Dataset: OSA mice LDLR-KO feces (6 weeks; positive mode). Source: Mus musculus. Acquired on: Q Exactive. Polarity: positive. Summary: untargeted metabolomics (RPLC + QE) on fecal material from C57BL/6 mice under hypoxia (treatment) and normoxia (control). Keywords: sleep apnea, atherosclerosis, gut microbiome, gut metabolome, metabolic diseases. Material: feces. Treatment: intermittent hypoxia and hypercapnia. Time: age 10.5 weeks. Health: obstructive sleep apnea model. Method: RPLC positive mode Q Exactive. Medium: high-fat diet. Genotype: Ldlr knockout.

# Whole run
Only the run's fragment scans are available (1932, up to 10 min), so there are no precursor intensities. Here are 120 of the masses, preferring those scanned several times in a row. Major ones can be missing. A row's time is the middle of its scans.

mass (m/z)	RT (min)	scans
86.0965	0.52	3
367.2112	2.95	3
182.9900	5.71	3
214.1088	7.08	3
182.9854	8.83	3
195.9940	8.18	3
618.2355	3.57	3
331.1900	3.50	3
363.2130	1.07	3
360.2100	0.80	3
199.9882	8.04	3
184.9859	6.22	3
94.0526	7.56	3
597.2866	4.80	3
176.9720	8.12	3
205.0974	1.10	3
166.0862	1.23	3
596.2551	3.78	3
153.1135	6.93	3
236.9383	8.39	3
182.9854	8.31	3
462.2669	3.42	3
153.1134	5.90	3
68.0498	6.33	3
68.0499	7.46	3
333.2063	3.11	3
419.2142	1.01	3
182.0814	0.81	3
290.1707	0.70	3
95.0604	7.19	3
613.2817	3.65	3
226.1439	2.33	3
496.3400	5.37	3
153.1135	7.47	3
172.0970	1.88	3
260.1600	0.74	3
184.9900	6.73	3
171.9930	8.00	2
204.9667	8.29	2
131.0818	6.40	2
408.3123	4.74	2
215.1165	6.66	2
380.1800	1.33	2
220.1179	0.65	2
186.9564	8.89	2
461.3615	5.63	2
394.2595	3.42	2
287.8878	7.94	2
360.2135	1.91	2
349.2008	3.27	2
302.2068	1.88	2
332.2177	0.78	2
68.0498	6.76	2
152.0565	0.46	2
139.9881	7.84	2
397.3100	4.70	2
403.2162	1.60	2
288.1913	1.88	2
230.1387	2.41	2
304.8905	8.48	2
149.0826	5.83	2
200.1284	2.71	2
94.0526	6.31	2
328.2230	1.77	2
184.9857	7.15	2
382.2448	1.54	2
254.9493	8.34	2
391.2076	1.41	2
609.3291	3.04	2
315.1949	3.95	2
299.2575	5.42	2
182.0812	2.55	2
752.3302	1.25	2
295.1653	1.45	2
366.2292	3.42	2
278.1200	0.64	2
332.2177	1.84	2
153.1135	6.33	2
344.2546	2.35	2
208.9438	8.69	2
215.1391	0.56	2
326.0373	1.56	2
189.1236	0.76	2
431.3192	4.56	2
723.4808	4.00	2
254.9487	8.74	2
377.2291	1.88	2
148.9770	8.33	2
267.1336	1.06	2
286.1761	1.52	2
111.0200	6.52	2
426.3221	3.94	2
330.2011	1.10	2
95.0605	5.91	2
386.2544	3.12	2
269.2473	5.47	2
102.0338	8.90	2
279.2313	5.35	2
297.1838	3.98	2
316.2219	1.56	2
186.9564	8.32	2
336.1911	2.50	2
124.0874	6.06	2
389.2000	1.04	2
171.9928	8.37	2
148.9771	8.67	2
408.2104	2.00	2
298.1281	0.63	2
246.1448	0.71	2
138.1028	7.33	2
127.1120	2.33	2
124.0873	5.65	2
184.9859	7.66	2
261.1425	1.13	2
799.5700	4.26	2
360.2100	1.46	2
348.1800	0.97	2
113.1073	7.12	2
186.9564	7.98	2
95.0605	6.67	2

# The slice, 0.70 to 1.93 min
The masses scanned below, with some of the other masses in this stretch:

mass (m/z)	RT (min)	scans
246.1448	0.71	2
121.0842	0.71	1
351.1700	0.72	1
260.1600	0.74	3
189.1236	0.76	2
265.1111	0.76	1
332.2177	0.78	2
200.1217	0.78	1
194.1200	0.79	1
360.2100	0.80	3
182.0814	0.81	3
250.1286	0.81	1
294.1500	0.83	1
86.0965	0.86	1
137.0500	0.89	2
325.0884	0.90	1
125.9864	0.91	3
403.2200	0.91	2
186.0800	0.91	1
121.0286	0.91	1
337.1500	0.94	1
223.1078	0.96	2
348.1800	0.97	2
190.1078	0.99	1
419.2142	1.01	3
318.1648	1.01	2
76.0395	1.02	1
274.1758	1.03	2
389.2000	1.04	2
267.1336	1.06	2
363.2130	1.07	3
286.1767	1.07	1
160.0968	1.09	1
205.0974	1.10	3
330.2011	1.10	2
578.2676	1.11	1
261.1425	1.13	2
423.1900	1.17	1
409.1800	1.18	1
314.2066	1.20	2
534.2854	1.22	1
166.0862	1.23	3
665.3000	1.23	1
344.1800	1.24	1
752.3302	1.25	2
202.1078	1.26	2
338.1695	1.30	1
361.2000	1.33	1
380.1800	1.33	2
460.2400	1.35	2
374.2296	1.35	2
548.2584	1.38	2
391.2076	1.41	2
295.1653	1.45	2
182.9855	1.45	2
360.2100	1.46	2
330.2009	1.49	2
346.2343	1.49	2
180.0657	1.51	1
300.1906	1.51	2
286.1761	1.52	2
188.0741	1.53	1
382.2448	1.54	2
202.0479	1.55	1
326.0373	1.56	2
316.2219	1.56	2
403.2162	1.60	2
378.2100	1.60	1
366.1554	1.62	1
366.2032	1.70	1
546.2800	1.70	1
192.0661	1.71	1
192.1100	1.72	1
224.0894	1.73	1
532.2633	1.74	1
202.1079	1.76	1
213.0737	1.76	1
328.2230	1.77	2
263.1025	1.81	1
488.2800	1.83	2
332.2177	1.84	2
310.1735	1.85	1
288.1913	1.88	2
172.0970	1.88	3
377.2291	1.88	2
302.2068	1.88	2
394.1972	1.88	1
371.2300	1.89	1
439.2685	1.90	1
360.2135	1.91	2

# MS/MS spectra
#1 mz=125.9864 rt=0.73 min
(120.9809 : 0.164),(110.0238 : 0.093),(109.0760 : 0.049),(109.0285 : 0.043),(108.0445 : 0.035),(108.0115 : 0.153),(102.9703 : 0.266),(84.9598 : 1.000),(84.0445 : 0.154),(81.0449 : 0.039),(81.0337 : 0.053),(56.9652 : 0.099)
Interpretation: Reads as calcium adduct ion (CaC3H4NO2+). Estimated probability 0.65.

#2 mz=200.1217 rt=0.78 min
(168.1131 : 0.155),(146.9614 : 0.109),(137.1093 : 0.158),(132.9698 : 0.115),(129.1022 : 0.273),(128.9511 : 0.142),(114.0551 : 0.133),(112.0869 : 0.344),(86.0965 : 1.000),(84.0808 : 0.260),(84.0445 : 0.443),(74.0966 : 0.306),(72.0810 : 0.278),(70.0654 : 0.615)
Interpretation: Fragments with one fitting formula: 86.0965 C5H12N+, 84.0808 C5H10N+, 74.0966 C4H12N+, 72.0810 C4H10N+, 70.0654 C4H8N+. Possible markers: 86.0965 (leucine or isoleucine immonium), 84.0808 (lysine or pipecolate immonium), 70.0654 (proline immonium). No formula scored well. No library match.

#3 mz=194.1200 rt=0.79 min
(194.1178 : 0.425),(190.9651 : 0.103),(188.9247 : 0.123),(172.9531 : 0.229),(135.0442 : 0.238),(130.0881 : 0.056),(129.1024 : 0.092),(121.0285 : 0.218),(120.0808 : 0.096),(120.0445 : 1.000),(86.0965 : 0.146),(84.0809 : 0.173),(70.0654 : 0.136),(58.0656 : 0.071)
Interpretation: C11H16NO2+; most likely C11H15NO2 as [M+H]+. No structure assigned. Estimated probability 0.82.
Peak formulas, by exact mass: 194.1178 = precursor | 135.0442 = C8H7O2+ (C3H9N lost) | 121.0285 = C7H5O2+ (C4H11N lost) | 120.0808 = C8H10N+ (C3H6O2 lost) | 120.0445 = C7H6NO+ (C4H10O lost) | 86.0965 = C5H12N+ (C6H4O2 lost) | 84.0809 = C5H10N+ (C6H6O2 lost) | 70.0654 = C4H8N+ (C7H8O2 lost) | 58.0656 = C3H8N+ (C8H8O2 lost)

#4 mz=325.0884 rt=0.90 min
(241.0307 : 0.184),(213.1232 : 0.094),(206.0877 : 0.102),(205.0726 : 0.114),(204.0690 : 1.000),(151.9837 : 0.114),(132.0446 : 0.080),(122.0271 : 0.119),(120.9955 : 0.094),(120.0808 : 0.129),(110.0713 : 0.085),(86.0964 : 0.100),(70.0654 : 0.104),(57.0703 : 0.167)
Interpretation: C11H21N2O5S2+; most likely C11H20N2O5S2 as [M+H]+. No structure assigned. Estimated probability 0.95. Class: Carboxylic acids and derivatives.
Candidates for C11H20N2O5S2 [M+H]+, with the chance of each: CCCCC(=O)NC(CSSCC(N)C(=O)O)C(=O)O (in silico) 0.22 | other 0.78
Peak formulas, by exact mass: 241.0307 = C6H13N2O4S2+ (C5H8O lost) | 213.1232 = C10H17N2O3+ (CH4O2S2 lost) | 204.0690 = C8H14NO3S+ (C3H7NO2S lost) | 151.9837 = C3H6NO2S2+ (C8H15NO3 lost) | 132.0446 = C8H6NO+ | 122.0271 = C3H8NO2S+ | 120.9955 = C3H5O3S+ | 120.0808 = C8H10N+ | 86.0964 = C5H12N+ | 70.0654 = C4H8N+ | 57.0703 = C4H9+

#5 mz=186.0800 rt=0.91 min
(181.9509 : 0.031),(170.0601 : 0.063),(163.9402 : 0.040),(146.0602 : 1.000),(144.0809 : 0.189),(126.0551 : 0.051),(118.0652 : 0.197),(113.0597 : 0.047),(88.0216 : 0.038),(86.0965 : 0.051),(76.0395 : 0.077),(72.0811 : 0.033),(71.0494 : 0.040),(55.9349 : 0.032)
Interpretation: Fragments with one fitting formula: 144.0809 C10H10N+, 118.0652 C8H8N+. No formula scored well. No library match.

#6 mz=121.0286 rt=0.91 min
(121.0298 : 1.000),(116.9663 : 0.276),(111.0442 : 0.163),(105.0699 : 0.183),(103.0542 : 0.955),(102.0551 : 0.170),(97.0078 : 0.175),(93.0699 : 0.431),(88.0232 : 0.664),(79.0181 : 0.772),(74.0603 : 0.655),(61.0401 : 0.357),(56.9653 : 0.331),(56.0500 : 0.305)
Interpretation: Tentative composition C7H5O2+. Possibly formed in the source.

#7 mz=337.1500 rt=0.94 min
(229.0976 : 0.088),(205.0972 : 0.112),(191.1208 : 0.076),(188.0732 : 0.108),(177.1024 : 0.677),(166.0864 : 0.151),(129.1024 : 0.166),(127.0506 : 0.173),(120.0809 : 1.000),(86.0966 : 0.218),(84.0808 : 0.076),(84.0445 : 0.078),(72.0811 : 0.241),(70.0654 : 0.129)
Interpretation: C15H21N4O5+; most likely C15H20N4O5 as [M+H]+. No structure assigned. Estimated probability 0.95. Class: Polypeptides.
Candidates for C15H20N4O5 [M+H]+, with the chance of each: NCC(=O)NC(Cc1ccccc1)C(=O)NCC(=O)NCC(=O)O 0.51 | other 0.49
Peak formulas, by exact mass: 229.0976 = C13H13N2O2+ (C2H8N2O3 lost) | 205.0972 = C11H13N2O2+ (C4H8N2O3 lost) | 177.1024 = C10H13N2O+ (C5H8N2O4 lost) | 166.0864 = C9H12NO2+ (C6H9N3O3 lost) | 129.1024 = C6H13N2O+ | 127.0506 = C5H7N2O2+ | 120.0809 = C8H10N+ | 86.0966 = C5H12N+ | 84.0808 = C5H10N+ | 84.0445 = C4H6NO+ | 72.0811 = C4H10N+ | 70.0654 = C4H8N+

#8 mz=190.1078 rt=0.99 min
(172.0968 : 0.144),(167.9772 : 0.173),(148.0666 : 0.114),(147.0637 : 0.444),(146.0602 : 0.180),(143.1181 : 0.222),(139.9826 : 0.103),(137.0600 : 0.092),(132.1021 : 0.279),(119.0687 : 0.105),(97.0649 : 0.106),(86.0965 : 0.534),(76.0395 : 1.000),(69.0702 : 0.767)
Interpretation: Ion formula C8H16NO4+; adduct and structure open. Estimated probability 0.98.
Peak formulas, by exact mass: 172.0968 = C8H14NO3+ (H2O lost) | 137.0600 = C8H9O2+ (2 H2O + NH3 lost) | 132.1021 = C6H14NO2+ (C2H2O2 lost) | 97.0649 = C6H9O+ (C2H7NO3 lost) | 86.0965 = C5H12N+ (C3H4O4 lost) | 76.0395 = C2H6NO2+ (C6H10O2 lost) | 69.0702 = C5H9+ (C3H7NO4 lost)

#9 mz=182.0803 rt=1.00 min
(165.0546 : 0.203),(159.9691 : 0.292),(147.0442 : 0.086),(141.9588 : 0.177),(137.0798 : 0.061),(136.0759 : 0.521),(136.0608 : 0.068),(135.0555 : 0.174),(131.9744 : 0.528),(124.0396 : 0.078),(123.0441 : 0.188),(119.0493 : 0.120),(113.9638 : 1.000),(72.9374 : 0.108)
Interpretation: Ion formula C9H12NO3+; adduct and structure open. Some main peaks are unassigned, so the spectrum may be mixed.

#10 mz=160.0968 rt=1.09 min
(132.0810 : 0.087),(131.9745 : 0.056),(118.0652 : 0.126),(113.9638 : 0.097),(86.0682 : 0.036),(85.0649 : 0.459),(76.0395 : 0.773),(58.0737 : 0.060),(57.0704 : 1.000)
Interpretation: C7H14NO3+; most likely C7H13NO3 as [M+H]+. No structure assigned. Estimated probability 0.98. Class: Carboxylic acids and derivatives.
Candidates for C7H13NO3 [M+H]+, with the chance of each: Gly-C5:0, CCCCC(=O)NCC(=O)O 0.30 | Isovalerylglycine, CC(C)CC(=O)NCC(=O)O 0.15 | 2-methylbutyrylglycine, CCC(C)C(=O)NCC(=O)O 0.05 | other 0.50
Peak formulas, by exact mass: 85.0649 = C5H9O+ (C2H5NO2 lost) | 76.0395 = C2H6NO2+ (C5H8O lost) | 57.0704 = C4H9+ (C3H5NO3 lost)

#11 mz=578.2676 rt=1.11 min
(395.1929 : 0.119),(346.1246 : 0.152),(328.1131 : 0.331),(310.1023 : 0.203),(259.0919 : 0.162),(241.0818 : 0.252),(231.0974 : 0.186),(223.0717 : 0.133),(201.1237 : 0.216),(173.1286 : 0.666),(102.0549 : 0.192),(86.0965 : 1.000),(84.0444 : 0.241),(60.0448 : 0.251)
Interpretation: C23H40N5O12+; most likely C23H39N5O12 as [M+H]+. No structure assigned. Estimated probability 0.95. Class: Polypeptides.
Candidates for C23H39N5O12 [M+H]+, with the chance of each: CCC(C)C(NC(=O)C(CO)NC(=O)C(CCC(=O)O)NC(=O)C(N)CCC(=O)O)C(=O)NC(C(=O)O)C(C)O (in silico) 0.10 | other 0.90
Peak formulas, by exact mass: 346.1246 = C13H20N3O8+ | 328.1131 = C13H18N3O7+ | 310.1023 = C13H16N3O6+ | 259.0919 = C10H15N2O6+ | 241.0818 = C10H13N2O5+ | 231.0974 = C9H15N2O5+ | 223.0717 = C10H11N2O4+ | 201.1237 = C9H17N2O3+ | 173.1286 = C8H17N2O2+ | 102.0549 = C4H8NO2+ | 86.0965 = C5H12N+ | 84.0444 = C4H6NO+ | 60.0448 = C2H6NO+

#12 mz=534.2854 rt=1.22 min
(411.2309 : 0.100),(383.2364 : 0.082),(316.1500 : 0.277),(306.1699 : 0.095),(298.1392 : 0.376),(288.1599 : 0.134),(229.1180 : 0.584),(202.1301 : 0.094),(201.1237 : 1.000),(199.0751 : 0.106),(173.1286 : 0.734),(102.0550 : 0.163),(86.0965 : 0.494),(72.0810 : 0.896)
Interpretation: Fragments with one fitting formula: 102.0550 C4H8NO2+, 86.0965 C5H12N+, 72.0810 C4H10N+. Possible markers: 86.0965 (leucine or isoleucine immonium). No formula scored well. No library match.

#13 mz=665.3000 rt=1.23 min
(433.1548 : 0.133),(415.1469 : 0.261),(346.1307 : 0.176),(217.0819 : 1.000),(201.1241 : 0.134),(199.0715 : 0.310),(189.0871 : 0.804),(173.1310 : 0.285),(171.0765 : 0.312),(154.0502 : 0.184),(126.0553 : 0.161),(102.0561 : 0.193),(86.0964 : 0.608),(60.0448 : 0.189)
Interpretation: C26H45N6O14+; most likely C26H44N6O14 as [M+H]+. No structure assigned. Estimated probability 0.92. Class: Polypeptides.
Peak formulas, by exact mass: 217.0819 = C8H13N2O5+ | 201.1241 = C9H17N2O3+ | 199.0715 = C8H11N2O4+ | 189.0871 = C7H13N2O4+ | 171.0765 = C7H11N2O3+ | 154.0502 = C7H8NO3+ | 126.0553 = C6H8NO2+ | 86.0964 = C5H12N+ | 60.0448 = C2H6NO+

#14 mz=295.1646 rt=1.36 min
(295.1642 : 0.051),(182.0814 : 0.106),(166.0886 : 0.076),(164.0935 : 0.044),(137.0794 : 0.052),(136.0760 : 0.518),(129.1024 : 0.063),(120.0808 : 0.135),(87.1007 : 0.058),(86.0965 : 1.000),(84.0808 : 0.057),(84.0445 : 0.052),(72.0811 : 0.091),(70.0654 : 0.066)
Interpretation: [M+H]+ of C15H22N2O4: H-Leu-Tyr-OH, CC(C)CC(N)C(=O)NC(Cc1ccc(O)cc1)C(=O)O, or an isomer much like it. Estimated probability 0.96. Class: Carboxylic acids and derivatives.
Candidates for C15H22N2O4 [M+H]+, with the chance of each: H-Leu-Tyr-OH, CC(C)CC(N)C(=O)NC(Cc1ccc(O)cc1)C(=O)O 0.23 | Ile-Tyr, CCC(C)C(N)C(=O)NC(Cc1ccc(O)cc1)C(=O)O 0.07 | other 0.70
Peak formulas, by exact mass: 295.1642 = precursor | 182.0814 = C9H12NO3+ (C6H11NO lost) | 136.0760 = C8H10NO+ (C7H13NO3 lost) | 129.1024 = C6H13N2O+ (C9H10O3 lost) | 120.0808 = C8H10N+ (C7H13NO4 lost) | 86.0965 = C5H12N+ | 84.0808 = C5H10N+ | 84.0445 = C4H6NO+ | 72.0811 = C4H10N+ | 70.0654 = C4H8N+

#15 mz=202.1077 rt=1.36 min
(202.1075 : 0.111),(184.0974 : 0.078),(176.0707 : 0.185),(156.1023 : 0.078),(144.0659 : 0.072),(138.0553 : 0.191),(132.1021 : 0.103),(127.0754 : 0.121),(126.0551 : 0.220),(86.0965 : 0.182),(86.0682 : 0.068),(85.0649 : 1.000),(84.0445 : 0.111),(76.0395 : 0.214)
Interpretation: Ion formula C9H16NO4+; adduct and structure open. Estimated probability 1.00. Class: Carboxylic acids and derivatives.
Peak formulas, by exact mass: 202.1075 = precursor | 184.0974 = C9H14NO3+ (H2O lost) | 156.1023 = C8H14NO2+ (CH2O2 lost) | 144.0659 = C6H10NO3+ (C3H6O lost) | 138.0553 = C7H8NO2+ | 132.1021 = C6H14NO2+ (C3H2O2 lost) | 127.0754 = C7H11O2+ (C2H5NO2 lost) | 126.0551 = C6H8NO2+ (C3H8O2 lost) | 86.0965 = C5H12N+ (C4H4O4 lost) | 85.0649 = C5H9O+ (C4H7NO3 lost) | 84.0445 = C4H6NO+ (C5H10O3 lost) | 76.0395 = C2H6NO2+ (C7H10O2 lost)

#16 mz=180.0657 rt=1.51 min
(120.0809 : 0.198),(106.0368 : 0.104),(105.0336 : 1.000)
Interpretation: Hippuric acid, O=C(O)CNC(=O)c1ccccc1; C9H9NO3, [M+H]+. No standard was run. Estimated probability 0.91. Class: Benzene and substituted derivatives.
Candidates for C9H9NO3 [M+H]+, with the chance of each: Hippuric acid, O=C(O)CNC(=O)c1ccccc1 0.91 | other 0.09
Peak formulas, by exact mass: 105.0336 = C7H5O+ benzoyl

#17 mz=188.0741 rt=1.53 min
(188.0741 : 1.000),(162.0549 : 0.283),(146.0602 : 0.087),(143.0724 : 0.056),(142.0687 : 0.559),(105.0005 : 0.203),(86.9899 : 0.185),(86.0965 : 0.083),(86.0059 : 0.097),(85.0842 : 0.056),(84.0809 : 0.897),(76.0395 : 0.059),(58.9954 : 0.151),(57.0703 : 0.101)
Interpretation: C8H14NO2S+; most likely C8H13NO2S as [M+H]+. No structure assigned. Estimated probability 0.90. Class: Carboxylic acids and derivatives.
Peak formulas, by exact mass: 188.0741 = precursor | 142.0687 = C7H12NS+ (CH2O2 lost) | 105.0005 = C3H5O2S+ (C5H9N lost) | 86.9899 = C3H3OS+ (C5H11NO lost) | 86.0965 = C5H12N+ (C3H2O2S lost) | 86.0059 = C3H4NS+ (C5H10O2 lost) | 84.0809 = C5H10N+ (C3H4O2S lost) | 76.0395 = C2H6NO2+ (C6H8S lost) | 58.9954 = C2H3S+ (C6H11NO2 lost) | 57.0703 = C4H9+ (C4H5NO2S lost)

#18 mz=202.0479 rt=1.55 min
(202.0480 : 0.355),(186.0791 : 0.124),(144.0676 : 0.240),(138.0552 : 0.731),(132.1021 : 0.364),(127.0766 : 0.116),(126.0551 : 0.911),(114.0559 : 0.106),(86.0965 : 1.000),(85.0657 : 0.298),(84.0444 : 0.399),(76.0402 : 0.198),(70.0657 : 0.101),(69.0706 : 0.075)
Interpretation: Comes out with scan 16, and together they fit one molecule, C9H9NO3, as [M+H]+ there and [M+Na]+ here. Going by this scan only: Fragments with one fitting formula: 138.0552 C7H8NO2+, 114.0559 C5H8NO2+, 84.0444 C4H6NO+, 76.0402 C2H6NO2+. Possible markers: 84.0444 (glutamate or glutamine fragment). No formula scored well. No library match.

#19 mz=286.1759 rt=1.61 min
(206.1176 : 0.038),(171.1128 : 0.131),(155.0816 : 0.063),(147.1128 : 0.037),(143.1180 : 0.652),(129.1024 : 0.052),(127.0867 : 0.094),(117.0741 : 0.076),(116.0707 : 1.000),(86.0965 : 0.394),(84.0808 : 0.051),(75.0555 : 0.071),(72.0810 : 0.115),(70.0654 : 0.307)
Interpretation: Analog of Leucylproline (CC(C)CC(N)C(=O)N1CCCC1C(=O)O); mass difference +57.0215, +C2H3NO. 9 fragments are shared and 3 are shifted. Ion C13H24N3O4+, neutral C13H23N3O4. The link is tentative.
Peak formulas, by exact mass: 206.1176 = C12H16NO2+ | 147.1128 = C6H15N2O2+ (C7H9NO2 lost) | 143.1180 = C7H15N2O+ (C6H9NO3 lost) | 129.1024 = C6H13N2O+ (C7H11NO3 lost) | 127.0867 = C6H11N2O+ (C7H13NO3 lost) | 116.0707 = C5H10NO2+ (C8H14N2O2 lost) | 86.0965 = C5H12N+ | 84.0808 = C5H10N+ | 72.0810 = C4H10N+ | 70.0654 = C4H8N+

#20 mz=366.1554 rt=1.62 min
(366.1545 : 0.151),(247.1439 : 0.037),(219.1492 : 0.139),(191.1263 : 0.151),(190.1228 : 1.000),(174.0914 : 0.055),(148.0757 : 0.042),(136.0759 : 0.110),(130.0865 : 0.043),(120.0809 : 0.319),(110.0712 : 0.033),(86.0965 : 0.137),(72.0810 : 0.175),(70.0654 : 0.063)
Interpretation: Mass differences fit C6H8O6 to 190.1228. Fragments with one fitting formula: 136.0759 C8H10NO+, 120.0809 C8H10N+, 86.0965 C5H12N+, 72.0810 C4H10N+, 70.0654 C4H8N+. Possible markers: 120.0809 (phenylalanine immonium). No formula scored well. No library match.

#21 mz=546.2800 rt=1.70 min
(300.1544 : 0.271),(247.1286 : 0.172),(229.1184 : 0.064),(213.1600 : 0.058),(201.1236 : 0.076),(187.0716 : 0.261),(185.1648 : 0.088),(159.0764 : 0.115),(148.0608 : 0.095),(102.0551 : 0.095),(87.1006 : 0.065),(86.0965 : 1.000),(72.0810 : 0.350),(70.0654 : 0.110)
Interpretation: C23H40N5O10+; most likely C23H39N5O10 as [M+H]+. No structure assigned. Estimated probability 0.95. Class: Carboxylic acids and derivatives.
Candidates for C23H39N5O10 [M+H]+, with the chance of each: CCC(C)C(NC(=O)C(CCC(=O)O)NC(=O)CN)C(=O)NC(C(=O)NC(CCC(=O)O)C(=O)O)C(C)C (in silico) 0.13 | other 0.87
Peak formulas, by exact mass: 300.1544 = C13H22N3O5+ | 247.1286 = C10H19N2O5+ | 229.1184 = C10H17N2O4+ | 213.1600 = C11H21N2O2+ | 201.1236 = C9H17N2O3+ | 187.0716 = C7H11N2O4+ | 185.1648 = C10H21N2O+ | 159.0764 = C6H11N2O3+ | 148.0608 = C5H10NO4+ | 102.0551 = C4H8NO2+ | 86.0965 = C5H12N+ | 72.0810 = C4H10N+ | 70.0654 = C4H8N+

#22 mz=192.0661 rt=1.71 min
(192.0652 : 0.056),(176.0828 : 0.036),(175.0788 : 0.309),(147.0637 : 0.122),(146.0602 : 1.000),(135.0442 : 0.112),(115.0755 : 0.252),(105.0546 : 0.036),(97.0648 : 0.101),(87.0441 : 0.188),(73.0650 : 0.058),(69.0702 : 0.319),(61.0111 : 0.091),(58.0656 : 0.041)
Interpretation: C10H10NO3+; most likely C10H9NO3 as [M+H]+. No structure assigned. Estimated probability 0.94. Class: Indoles and derivatives.
Peak formulas, by exact mass: 192.0652 = precursor | 146.0602 = C9H8NO+ (CH2O2 lost) | 135.0442 = C8H7O2+ (C2H3NO lost) | 87.0441 = C4H7O2+ (C6H3NO lost)

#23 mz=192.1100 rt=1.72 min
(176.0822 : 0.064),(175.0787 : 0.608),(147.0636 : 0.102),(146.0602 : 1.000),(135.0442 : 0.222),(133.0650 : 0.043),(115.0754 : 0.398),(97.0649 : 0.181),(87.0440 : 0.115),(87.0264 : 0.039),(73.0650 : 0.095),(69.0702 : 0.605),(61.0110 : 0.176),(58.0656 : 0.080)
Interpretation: Fragments with one fitting formula: 73.0650 C4H9O+, 69.0702 C5H9+, 58.0656 C3H8N+. No formula scored well. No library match.

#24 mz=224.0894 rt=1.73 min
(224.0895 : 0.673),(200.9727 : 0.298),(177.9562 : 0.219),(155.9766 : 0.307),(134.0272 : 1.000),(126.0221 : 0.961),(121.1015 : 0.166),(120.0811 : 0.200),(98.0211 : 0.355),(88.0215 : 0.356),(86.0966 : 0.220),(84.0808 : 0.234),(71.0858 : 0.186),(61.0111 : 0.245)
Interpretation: Ion formula C9H15NNaO4+; adduct and structure open. Another ion of the same compound would help confirm this. Some main peaks are unassigned, so the spectrum may be mixed.

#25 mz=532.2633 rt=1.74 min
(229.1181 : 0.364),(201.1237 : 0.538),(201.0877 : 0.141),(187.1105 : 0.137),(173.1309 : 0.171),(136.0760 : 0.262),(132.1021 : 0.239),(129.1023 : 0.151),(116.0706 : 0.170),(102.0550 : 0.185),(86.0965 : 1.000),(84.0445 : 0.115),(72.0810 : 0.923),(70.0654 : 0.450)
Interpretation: Fragments with one fitting formula: 136.0760 C8H10NO+, 116.0706 C5H10NO2+, 102.0550 C4H8NO2+, 86.0965 C5H12N+, 84.0445 C4H6NO+, 72.0810 C4H10N+, 70.0654 C4H8N+. Possible markers: 136.0760 (tyrosine immonium), 86.0965 (leucine or isoleucine immonium), 70.0654 (proline immonium). No formula scored well. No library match.

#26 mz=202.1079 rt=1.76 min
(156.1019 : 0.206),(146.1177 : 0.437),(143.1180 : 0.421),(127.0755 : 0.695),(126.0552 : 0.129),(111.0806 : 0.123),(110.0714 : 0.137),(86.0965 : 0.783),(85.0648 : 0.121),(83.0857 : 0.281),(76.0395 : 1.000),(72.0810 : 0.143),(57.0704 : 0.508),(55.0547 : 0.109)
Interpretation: Ion formula C9H16NO4+; adduct and structure open. Estimated probability 0.99. Class: Carboxylic acids and derivatives.
Peak formulas, by exact mass: 156.1019 = C8H14NO2+ (CH2O2 lost) | 146.1177 = C7H16NO2+ (C2O2 lost) | 127.0755 = C7H11O2+ (C2H5NO2 lost) | 126.0552 = C6H8NO2+ (C3H8O2 lost) | 111.0806 = C7H11O+ (C2H5NO3 lost) | 86.0965 = C5H12N+ (C4H4O4 lost) | 85.0648 = C5H9O+ (C4H7NO3 lost) | 83.0857 = C6H11+ (C3H5NO4 lost) | 76.0395 = C2H6NO2+ (C7H10O2 lost) | 72.0810 = C4H10N+ (C5H6O4 lost) | 57.0704 = C4H9+ (C5H7NO4 lost) | 55.0547 = C4H7+ (C5H9NO4 lost)

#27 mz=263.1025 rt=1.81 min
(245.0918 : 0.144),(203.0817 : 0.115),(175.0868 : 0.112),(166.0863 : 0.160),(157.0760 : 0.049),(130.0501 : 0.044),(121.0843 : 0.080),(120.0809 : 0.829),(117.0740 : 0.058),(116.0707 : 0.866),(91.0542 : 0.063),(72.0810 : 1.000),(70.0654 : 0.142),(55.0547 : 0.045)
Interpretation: C13H15N2O4+; most likely C13H14N2O4 as [M+H]+. No structure assigned. Estimated probability 0.76.
Candidates for C13H14N2O4 [M+H]+, with the chance of each: CC(=O)N1C(C(=O)O)CC2(O)c3ccccc3NC12 0.28 | O=C(O)CC1NC(=O)C(Cc2ccccc2)NC1=O 0.05 | 2-acetamido-3-(5-hydroxy-1H-indol-3-yl)propanoic acid, CC(=O)NC(Cc1c[nH]c2ccc(O)cc12)C(=O)O 0.04 | other 0.63
Peak formulas, by exact mass: 245.0918 = C13H13N2O3+ (H2O lost) | 203.0817 = C11H11N2O2+ (C2H4O2 lost) | 175.0868 = C10H11N2O+ (C3H4O3 lost) | 166.0863 = C9H12NO2+ (C4H3NO2 lost) | 157.0760 = C10H9N2+ (C3H6O4 lost) | 130.0501 = C5H8NO3+ (C8H7NO lost) | 120.0809 = C8H10N+ (C5H5NO4 lost) | 116.0707 = C5H10NO2+ (C8H5NO2 lost) | 91.0542 = C7H7+ (C6H8N2O4 lost) | 72.0810 = C4H10N+ (C9H5NO4 lost) | 70.0654 = C4H8N+ (C9H7NO4 lost) | 55.0547 = C4H7+

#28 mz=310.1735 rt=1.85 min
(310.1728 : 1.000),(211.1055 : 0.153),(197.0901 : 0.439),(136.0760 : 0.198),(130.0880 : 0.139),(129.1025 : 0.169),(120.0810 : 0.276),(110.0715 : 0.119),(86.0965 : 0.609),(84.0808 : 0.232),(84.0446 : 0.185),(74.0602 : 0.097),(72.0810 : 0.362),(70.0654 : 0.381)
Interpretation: C13H25N3NaO4+; most likely C13H25N3O4 as [M+Na]+. No structure assigned. Estimated probability 0.91.
Peak formulas, by exact mass: 310.1728 = precursor | 211.1055 = C8H16N2NaO3+ (C5H9NO lost) | 197.0901 = C7H14N2NaO3+ (C6H11NO lost) | 136.0760 = C8H10NO+ | 129.1025 = C6H13N2O+ (C7H12NNaO3 lost) | 120.0810 = C8H10N+ | 110.0715 = C5H8N3+ | 86.0965 = C5H12N+ | 84.0808 = C5H10N+ | 84.0446 = C4H6NO+ | 74.0602 = C3H8NO+ | 72.0810 = C4H10N+ | 70.0654 = C4H8N+

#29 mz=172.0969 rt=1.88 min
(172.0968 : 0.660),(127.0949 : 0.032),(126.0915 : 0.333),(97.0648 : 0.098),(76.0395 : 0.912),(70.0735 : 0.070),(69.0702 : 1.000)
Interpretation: Ion formula C8H14NO3+; adduct and structure open. Estimated probability 1.00. Class: Carboxylic acids and derivatives.
Peak formulas, by exact mass: 172.0968 = precursor | 126.0915 = C7H12NO+ (CH2O2 lost) | 97.0648 = C6H9O+ (C2H5NO2 lost) | 76.0395 = C2H6NO2+ (C6H8O lost) | 69.0702 = C5H9+ (C3H5NO3 lost)

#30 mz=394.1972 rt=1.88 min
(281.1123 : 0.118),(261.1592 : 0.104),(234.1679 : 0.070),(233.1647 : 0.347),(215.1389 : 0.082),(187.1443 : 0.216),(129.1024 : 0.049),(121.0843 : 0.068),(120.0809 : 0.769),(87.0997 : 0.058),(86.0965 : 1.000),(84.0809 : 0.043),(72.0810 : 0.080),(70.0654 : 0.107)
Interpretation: C19H28N3O6+; most likely C19H27N3O6 as [M+H]+. No structure assigned. Estimated probability 0.97. Class: Carboxylic acids and derivatives.
Candidates for C19H27N3O6 [M+H]+, with the chance of each: Ile-Phe-Asp, CCC(C)C(N)C(=O)NC(Cc1ccccc1)C(=O)NC(CC(=O)O)C(=O)O 0.51 | Leu-Phe-Asp, CC(C)CC(N)C(=O)NC(Cc1ccccc1)C(=O)NC(CC(=O)O)C(=O)O 0.09 | other 0.40
Peak formulas, by exact mass: 281.1123 = C13H17N2O5+ (C6H11NO lost) | 261.1592 = C15H21N2O2+ (C4H7NO4 lost) | 233.1647 = C14H21N2O+ (C5H7NO5 lost) | 215.1389 = C10H19N2O3+ (C9H9NO3 lost) | 187.1443 = C9H19N2O2+ | 129.1024 = C6H13N2O+ | 120.0809 = C8H10N+ | 86.0965 = C5H12N+ | 84.0809 = C5H10N+ | 72.0810 = C4H10N+ | 70.0654 = C4H8N+

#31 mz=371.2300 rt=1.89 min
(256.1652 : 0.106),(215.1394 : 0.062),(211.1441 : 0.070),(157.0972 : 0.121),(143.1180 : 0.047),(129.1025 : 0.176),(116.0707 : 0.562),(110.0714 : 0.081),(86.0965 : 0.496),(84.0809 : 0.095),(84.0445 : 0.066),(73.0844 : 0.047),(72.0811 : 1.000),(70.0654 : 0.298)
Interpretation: C17H31N4O5+; most likely C17H30N4O5 as [M+H]+. No structure assigned. Estimated probability 0.97. Class: Polypeptides.
Candidates for C17H30N4O5 [M+H]+, with the chance of each: CC(C)C(N)C(=O)NCC(=O)NC(C(=O)N1CCCC1C(=O)O)C(C)C (in silico) 0.16 | CC(C)C(NC(=O)CN)C(=O)NC(C(=O)N1CCCC1C(=O)O)C(C)C (in silico) 0.04 | other 0.80
Peak formulas, by exact mass: 256.1652 = C12H22N3O3+ (C5H9NO2 lost) | 215.1394 = C10H19N2O3+ (C7H12N2O2 lost) | 211.1441 = C11H19N2O2+ (C6H12N2O3 lost) | 157.0972 = C7H13N2O2+ | 143.1180 = C7H15N2O+ | 129.1025 = C6H13N2O+ | 116.0707 = C5H10NO2+ | 110.0714 = C5H8N3+ | 86.0965 = C5H12N+ | 84.0809 = C5H10N+ | 84.0445 = C4H6NO+ | 72.0811 = C4H10N+ | 70.0654 = C4H8N+

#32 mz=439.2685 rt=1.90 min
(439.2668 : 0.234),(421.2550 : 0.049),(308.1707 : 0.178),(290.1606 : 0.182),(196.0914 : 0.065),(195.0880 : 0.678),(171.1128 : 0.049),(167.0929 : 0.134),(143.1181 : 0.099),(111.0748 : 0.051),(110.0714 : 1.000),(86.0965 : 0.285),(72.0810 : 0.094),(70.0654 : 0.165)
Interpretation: C20H35N6O5+; most likely C20H34N6O5 as [M+H]+. No structure assigned. Estimated probability 0.98. Class: Polypeptides.
Peak formulas, by exact mass: 439.2668 = precursor | 421.2550 = C20H33N6O4+ (H2O lost) | 308.1707 = C14H22N5O3+ (C6H13NO2 lost) | 290.1606 = C14H20N5O2+ (C6H15NO3 lost) | 195.0880 = C8H11N4O2+ | 171.1128 = C8H15N2O2+ | 167.0929 = C7H11N4O+ | 143.1181 = C7H15N2O+ | 110.0714 = C5H8N3+ | 86.0965 = C5H12N+ | 72.0810 = C4H10N+ | 70.0654 = C4H8N+

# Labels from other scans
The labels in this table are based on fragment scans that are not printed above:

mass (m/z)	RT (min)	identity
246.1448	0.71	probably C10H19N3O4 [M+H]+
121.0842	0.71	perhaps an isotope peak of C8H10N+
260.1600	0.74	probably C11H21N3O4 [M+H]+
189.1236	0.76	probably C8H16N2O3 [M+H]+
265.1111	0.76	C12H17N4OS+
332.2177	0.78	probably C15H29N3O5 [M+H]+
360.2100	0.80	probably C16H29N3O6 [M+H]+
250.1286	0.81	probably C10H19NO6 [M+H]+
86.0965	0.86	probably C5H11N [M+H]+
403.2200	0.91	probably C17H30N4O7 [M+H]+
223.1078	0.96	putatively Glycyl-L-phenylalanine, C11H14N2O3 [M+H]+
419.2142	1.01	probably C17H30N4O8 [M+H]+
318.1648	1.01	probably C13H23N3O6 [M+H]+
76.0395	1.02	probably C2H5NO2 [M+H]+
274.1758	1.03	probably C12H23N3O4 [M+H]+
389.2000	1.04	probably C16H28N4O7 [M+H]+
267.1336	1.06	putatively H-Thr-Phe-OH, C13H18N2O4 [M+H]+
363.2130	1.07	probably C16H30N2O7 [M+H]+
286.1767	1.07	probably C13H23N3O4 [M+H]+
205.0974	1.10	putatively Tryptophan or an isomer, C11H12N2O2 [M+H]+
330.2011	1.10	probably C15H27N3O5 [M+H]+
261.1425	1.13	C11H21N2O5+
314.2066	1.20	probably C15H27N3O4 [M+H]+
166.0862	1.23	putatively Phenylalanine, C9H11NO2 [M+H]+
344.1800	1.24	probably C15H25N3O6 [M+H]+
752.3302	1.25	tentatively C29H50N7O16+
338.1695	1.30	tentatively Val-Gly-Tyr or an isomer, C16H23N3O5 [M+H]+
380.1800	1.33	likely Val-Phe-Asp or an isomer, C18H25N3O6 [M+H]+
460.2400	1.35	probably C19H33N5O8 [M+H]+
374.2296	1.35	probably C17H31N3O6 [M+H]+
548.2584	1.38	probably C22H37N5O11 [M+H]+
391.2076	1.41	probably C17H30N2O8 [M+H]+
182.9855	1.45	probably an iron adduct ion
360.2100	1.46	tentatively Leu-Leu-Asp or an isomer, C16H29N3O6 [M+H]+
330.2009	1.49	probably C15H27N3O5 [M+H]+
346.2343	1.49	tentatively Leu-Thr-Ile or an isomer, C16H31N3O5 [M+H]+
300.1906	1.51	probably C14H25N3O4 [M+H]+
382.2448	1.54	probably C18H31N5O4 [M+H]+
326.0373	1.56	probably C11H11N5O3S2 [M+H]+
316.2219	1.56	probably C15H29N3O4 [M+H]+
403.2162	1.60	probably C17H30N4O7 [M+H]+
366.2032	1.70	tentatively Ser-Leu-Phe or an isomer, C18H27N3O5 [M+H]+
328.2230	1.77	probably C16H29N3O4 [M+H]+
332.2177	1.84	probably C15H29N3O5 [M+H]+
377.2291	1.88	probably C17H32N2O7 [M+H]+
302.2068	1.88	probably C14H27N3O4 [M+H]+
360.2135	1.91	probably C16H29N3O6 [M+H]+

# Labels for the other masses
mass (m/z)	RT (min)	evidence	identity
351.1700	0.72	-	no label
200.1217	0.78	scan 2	no label
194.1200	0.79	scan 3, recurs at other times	probably C11H15NO2 [M+H]+ (perhaps background, or a peak's tail)
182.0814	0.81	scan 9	probably C9H12NO3+ (the spectrum may be mixed)
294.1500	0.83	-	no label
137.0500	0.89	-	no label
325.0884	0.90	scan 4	probably C11H20N2O5S2 [M+H]+
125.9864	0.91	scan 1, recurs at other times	probably a calcium adduct ion (perhaps background, or a peak's tail)
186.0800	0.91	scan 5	no label
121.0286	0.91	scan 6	tentatively C7H5O2+
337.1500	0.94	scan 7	probably C15H20N4O5 [M+H]+
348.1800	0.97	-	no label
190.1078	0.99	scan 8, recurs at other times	C8H16NO4+ (perhaps background, or a peak's tail)
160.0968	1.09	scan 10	probably C7H13NO3 [M+H]+
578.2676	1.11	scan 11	probably C23H39N5O12 [M+H]+
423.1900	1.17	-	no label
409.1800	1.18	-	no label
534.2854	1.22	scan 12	no label
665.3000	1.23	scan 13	probably C26H44N6O14 [M+H]+
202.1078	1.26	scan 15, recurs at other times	C9H16NO4+ (perhaps background, or a peak's tail)
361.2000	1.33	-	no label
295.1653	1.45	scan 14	H-Leu-Tyr-OH or an isomer, C15H22N2O4 [M+H]+
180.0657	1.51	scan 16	Hippuric acid, C9H9NO3 [M+H]+
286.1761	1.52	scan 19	C13H24N3O4+
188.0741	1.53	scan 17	probably C8H13NO2S [M+H]+
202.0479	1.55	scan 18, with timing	probably [M+Na]+ of the molecule that gives 180.0657 (Hippuric acid)
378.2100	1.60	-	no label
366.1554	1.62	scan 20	no label
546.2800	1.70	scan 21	probably C23H39N5O10 [M+H]+
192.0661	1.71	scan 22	probably C10H9NO3 [M+H]+
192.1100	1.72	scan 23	no label
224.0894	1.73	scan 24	probably C9H15NNaO4+ (the spectrum may be mixed)
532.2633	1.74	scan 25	no label
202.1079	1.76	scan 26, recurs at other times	C9H16NO4+ (perhaps background, or a peak's tail)
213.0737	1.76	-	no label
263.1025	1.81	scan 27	probably C13H14N2O4 [M+H]+
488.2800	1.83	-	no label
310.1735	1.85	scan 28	probably C13H25N3O4 [M+Na]+
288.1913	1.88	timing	probably [M+H]+ of the molecule that gives 310.1735 (C13H25N3O4)
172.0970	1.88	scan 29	C8H14NO3+
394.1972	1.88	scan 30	probably C19H27N3O6 [M+H]+
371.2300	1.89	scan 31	probably C17H30N4O5 [M+H]+
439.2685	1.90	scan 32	probably C20H34N6O5 [M+H]+

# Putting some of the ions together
- At 1.51 min, 2 masses probably come from one molecule, Hippuric acid (C9H9NO3): 180.0657 [M+H]+ and 202.0479 [M+Na]+.
- At 1.85 min, 2 masses probably come from one molecule, C13H25N3O4: 310.1735 [M+Na]+ and 288.1913 [M+H]+.